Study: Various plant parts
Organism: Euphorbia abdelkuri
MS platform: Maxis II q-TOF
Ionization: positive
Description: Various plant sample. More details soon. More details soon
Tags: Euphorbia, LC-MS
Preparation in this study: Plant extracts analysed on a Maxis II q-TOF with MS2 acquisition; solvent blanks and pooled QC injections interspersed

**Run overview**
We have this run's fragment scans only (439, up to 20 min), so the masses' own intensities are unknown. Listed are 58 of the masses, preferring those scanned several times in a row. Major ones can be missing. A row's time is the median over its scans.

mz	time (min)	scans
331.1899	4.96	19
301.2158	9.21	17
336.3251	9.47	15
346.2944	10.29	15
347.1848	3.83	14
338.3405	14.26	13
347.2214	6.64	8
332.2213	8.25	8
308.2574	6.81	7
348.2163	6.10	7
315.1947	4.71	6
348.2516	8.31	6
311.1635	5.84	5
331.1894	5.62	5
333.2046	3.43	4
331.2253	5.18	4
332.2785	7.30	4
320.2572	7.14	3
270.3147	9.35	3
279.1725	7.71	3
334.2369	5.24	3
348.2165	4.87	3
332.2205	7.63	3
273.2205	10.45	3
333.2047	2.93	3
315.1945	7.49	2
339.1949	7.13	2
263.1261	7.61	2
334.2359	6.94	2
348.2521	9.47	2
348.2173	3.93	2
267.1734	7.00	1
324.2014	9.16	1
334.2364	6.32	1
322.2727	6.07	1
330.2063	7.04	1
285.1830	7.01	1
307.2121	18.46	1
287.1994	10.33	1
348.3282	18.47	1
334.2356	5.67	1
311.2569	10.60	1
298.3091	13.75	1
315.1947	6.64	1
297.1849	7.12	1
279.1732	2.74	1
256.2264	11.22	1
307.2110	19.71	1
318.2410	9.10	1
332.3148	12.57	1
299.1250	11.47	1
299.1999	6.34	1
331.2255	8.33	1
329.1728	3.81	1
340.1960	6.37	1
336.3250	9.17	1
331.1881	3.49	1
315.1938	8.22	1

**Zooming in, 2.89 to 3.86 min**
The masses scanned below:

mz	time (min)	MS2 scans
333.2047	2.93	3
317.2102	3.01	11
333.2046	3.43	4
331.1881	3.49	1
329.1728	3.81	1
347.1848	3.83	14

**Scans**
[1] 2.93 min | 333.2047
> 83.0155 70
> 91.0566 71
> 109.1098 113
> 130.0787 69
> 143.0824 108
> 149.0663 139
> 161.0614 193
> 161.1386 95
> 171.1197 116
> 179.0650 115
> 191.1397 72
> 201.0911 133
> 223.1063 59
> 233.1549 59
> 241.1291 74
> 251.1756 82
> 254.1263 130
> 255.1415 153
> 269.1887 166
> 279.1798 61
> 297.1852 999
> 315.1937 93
Peaks explained: 297.1852 C20H25O2+, 269.1887 C19H25O+. Likely formula C20H28O4 ([M+H]+, ion C20H29O4+).

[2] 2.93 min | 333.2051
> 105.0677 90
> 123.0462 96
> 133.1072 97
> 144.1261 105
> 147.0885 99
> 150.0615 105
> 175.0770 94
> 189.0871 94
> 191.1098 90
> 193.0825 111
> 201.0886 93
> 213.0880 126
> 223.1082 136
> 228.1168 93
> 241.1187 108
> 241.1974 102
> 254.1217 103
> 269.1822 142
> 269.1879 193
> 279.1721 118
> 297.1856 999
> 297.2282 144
Precursor loses 2 H2O to 297.1856, 3 H2O to 279.1721, CH2O2 + H2O to 269.1879. Fragments: 297.1856 C20H25O2+, 279.1721 C20H23O+, 269.1879 C19H25O+, 241.1974 C18H25+. Likely formula C20H28O4 ([M+H]+, ion C20H29O4+).

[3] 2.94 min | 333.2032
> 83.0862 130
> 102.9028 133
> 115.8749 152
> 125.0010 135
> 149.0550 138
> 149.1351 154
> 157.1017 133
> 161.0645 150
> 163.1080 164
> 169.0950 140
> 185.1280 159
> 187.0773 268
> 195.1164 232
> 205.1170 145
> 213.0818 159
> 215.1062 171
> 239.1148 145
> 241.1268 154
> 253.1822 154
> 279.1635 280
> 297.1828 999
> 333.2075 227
Precursor loses 2 H2O to 297.1828. Ion formula probably C20H29O4+. This scan alone may not settle the call. Much of the strong signal is not assigned to this ion.

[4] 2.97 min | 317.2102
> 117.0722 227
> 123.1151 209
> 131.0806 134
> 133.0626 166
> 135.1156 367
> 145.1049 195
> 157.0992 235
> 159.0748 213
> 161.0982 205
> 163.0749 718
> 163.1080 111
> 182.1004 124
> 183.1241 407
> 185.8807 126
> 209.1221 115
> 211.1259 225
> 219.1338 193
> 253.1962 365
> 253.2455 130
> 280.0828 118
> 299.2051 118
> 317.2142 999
Precursor loses CH2O2 + H2O to 253.1962. Assigned product ions: 253.1962 C19H25+, 163.0749 C10H11O2+, 157.0992 C12H13+, 135.1156 C10H15+. Likely formula C20H28O3 ([M+H]+, ion C20H29O3+). Much of the strong signal is not assigned to this ion.

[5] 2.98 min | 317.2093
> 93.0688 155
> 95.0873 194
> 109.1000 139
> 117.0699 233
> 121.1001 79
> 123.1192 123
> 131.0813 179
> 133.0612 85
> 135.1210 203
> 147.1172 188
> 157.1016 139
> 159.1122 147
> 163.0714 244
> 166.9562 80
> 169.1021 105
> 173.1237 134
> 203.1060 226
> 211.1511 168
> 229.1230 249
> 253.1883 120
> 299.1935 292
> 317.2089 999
Assigned product ions: 229.1230 C15H17O2+, 117.0699 C9H9+. Ion formula probably C20H29O3+.

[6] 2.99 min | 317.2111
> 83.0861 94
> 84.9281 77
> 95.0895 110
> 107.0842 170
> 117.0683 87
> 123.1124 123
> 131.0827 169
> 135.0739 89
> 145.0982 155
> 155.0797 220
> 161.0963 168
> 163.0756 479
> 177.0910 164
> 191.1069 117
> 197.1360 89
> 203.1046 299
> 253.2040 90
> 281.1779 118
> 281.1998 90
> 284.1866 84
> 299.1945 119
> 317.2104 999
Peaks explained: 203.1046 C13H15O2+, 163.0756 C10H11O2+, 107.0842 C8H11+. Ion formula probably C20H29O3+.

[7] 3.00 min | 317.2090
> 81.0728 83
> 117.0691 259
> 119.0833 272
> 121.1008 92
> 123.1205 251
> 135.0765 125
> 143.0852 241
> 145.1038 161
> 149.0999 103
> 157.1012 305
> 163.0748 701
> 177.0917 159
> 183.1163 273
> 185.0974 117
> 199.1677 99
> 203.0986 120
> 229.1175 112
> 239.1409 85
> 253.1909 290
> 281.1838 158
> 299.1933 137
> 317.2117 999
Peaks explained: 183.1163 C14H15+, 163.0748 C10H11O2+, 157.1012 C12H13+. Likely formula C20H28O3 ([M+H]+, ion C20H29O3+). Class: Prenol lipids.

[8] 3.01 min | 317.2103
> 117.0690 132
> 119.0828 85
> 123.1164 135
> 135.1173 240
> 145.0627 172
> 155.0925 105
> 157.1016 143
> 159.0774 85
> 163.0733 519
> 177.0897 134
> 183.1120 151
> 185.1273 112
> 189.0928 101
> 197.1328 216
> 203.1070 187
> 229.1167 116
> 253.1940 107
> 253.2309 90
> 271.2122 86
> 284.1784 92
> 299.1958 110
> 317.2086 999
Assigned ions: 203.1070 C13H15O2+, 197.1328 C15H17+, 163.0733 C10H11O2+, 135.1173 C10H15+. Ion formula probably C20H29O3+.

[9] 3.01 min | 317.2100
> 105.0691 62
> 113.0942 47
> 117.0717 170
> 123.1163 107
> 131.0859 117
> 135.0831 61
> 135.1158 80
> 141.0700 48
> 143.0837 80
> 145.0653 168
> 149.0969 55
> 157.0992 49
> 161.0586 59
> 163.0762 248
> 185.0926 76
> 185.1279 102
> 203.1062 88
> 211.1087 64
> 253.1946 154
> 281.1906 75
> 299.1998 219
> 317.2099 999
Precursor loses H2O to 299.1998, 2 H2O to 281.1906, CH2O2 + H2O to 253.1946. Fragments: 299.1998 C20H27O2+, 253.1946 C19H25+, 163.0762 C10H11O2+, 145.0653 C10H9O+, 131.0859 C10H11+, 123.1163 C9H15+. Likely formula C20H28O3 ([M+H]+, ion C20H29O3+).

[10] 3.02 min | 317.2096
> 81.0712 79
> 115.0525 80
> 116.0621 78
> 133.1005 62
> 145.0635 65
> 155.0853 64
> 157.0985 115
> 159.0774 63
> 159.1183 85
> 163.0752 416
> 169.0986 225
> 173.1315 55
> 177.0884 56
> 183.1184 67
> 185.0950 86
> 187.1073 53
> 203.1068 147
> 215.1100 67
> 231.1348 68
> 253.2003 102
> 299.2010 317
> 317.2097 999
Fragments: 299.2010 C20H27O2+, 203.1068 C13H15O2+, 185.0950 C13H13O+, 163.0752 C10H11O2+. Likely formula C20H28O3 ([M+H]+, ion C20H29O3+).

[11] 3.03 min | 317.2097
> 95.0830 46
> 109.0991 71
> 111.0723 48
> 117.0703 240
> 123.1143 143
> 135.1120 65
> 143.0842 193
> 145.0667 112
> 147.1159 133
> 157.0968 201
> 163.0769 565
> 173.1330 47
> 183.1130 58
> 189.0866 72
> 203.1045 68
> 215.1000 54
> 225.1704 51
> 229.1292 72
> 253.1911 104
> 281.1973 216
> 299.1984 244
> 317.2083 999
Precursor loses H2O to 299.1984, CH2O2 + H2O to 253.1911. Fragments: 299.1984 C20H27O2+, 163.0769 C10H11O2+, 147.1159 C11H15+, 143.0842 C11H11+, 117.0703 C9H9+, 109.0991 C8H13+. Ion formula probably C20H29O3+.

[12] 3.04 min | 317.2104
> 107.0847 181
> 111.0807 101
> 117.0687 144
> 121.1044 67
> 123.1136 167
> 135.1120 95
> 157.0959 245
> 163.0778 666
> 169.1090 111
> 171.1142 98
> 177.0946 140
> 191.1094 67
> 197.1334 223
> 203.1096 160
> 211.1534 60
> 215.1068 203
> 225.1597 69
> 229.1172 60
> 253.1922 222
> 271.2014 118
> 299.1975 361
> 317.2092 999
Precursor loses H2O to 299.1975, CH2O2 + H2O to 253.1922. Fragment formulas: 299.1975 C20H27O2+, 253.1922 C19H25+, 215.1068 C14H15O2+, 197.1334 C15H17+. Ion formula probably C20H29O3+.

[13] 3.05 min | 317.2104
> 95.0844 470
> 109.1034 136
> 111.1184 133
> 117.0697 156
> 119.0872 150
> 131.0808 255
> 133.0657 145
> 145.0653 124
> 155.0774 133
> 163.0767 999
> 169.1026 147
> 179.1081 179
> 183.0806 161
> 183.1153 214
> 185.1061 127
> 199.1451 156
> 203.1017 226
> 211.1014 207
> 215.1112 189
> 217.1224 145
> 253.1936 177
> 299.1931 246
Precursor loses CH2O2 + H2O to 253.1936. By mass alone: 111.1184 C8H15+. No confident formula. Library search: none.

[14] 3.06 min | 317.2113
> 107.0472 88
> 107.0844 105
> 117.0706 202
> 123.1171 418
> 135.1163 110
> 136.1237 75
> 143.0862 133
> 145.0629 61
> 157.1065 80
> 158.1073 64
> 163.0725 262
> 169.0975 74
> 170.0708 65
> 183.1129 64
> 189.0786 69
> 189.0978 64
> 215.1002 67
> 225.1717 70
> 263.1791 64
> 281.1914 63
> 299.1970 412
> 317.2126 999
Precursor loses 2 H2O to 281.1914, 3 H2O to 263.1791. Peaks explained: 299.1970 C20H27O2+, 123.1171 C9H15+, 117.0706 C9H9+. Likely formula C20H28O3 ([M+H]+, ion C20H29O3+).

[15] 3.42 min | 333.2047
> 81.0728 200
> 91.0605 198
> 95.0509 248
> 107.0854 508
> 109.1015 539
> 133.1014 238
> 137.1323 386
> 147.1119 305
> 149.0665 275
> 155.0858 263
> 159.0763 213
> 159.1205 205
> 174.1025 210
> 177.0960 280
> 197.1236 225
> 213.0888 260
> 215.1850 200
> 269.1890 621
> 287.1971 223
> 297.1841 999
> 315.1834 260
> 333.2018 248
Precursor loses 2 H2O to 297.1841, CH2O2 to 287.1971, CH2O2 + H2O to 269.1890. Likely formula C20H28O4 ([M+H]+, ion C20H29O4+). Much of the strong signal is not assigned to this ion.

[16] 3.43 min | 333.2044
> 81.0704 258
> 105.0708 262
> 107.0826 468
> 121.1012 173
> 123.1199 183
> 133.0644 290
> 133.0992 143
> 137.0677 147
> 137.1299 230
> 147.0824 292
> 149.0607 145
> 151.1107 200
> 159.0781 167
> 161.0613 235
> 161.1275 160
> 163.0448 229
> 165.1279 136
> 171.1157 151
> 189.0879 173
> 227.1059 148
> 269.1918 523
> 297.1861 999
Assigned ions: 297.1861 C20H25O2+, 269.1918 C19H25O+, 133.0644 C9H9O+, 105.0708 C8H9+. Likely formula C20H28O4 ([M+H]+, ion C20H29O4+).

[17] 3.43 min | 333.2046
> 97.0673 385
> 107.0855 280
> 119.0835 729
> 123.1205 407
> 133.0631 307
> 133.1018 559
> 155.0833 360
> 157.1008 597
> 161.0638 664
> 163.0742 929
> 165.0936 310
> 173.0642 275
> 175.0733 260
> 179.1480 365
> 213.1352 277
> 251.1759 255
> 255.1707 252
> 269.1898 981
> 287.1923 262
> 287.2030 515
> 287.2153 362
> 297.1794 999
Precursor loses CH2O2 + H2O to 269.1898. Likely formula C20H28O4 ([M+H]+, ion C20H29O4+).

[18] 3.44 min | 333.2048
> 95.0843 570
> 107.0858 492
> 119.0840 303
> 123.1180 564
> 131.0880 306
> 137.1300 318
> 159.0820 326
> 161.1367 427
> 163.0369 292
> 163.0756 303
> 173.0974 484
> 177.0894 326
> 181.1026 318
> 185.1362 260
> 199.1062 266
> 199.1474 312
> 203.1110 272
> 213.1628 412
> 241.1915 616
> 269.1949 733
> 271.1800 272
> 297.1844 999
Precursor loses 2 H2O to 297.1844. Likely formula C20H28O4 ([M+H]+, ion C20H29O4+).

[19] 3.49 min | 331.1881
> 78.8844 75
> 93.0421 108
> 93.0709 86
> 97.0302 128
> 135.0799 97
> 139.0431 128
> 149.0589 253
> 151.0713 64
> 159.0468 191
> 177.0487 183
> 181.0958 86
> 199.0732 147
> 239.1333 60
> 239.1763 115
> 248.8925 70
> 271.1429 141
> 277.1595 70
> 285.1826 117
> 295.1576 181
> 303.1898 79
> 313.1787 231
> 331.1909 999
Precursor loses H2O to 313.1787, CH2O2 to 285.1826. By mass alone: 93.0709 C7H9+. No confident formula. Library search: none.

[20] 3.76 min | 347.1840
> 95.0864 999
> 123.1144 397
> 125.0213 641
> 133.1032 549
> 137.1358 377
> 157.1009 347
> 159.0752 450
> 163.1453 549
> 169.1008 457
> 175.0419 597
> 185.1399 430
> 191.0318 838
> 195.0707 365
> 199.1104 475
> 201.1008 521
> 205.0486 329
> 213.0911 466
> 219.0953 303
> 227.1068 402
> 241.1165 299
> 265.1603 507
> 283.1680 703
Precursor loses CH2O2 + H2O to 283.1680. Assigned ions: 283.1680 C19H23O2+, 191.0318 C10H7O4+, 95.0864 C7H11+. Ion formula probably C20H27O5+.

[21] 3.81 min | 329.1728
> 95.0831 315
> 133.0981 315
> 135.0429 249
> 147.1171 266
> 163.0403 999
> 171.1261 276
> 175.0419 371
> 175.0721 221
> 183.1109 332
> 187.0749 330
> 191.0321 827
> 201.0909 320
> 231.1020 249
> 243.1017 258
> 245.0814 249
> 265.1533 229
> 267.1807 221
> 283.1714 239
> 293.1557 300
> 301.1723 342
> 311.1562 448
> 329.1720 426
Assigned ions: 201.0909 C13H13O2+, 191.0321 C10H7O4+, 187.0749 C12H11O2+, 163.0403 C9H7O3+. Likely formula C20H24O4 ([M+H]+, ion C20H25O4+).

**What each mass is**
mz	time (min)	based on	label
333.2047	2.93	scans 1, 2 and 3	probably C20H28O4 [M+H]+
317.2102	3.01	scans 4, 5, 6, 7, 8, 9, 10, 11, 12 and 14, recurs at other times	probably C20H28O3 [M+H]+ (the spectrum may be mixed) (perhaps background, or a peak's tail)
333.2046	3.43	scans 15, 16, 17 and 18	probably C20H28O4 [M+H]+ (the spectrum may be mixed)
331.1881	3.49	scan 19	unknown
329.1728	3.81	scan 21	probably C20H24O4 [M+H]+
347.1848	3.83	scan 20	tentatively C20H27O5+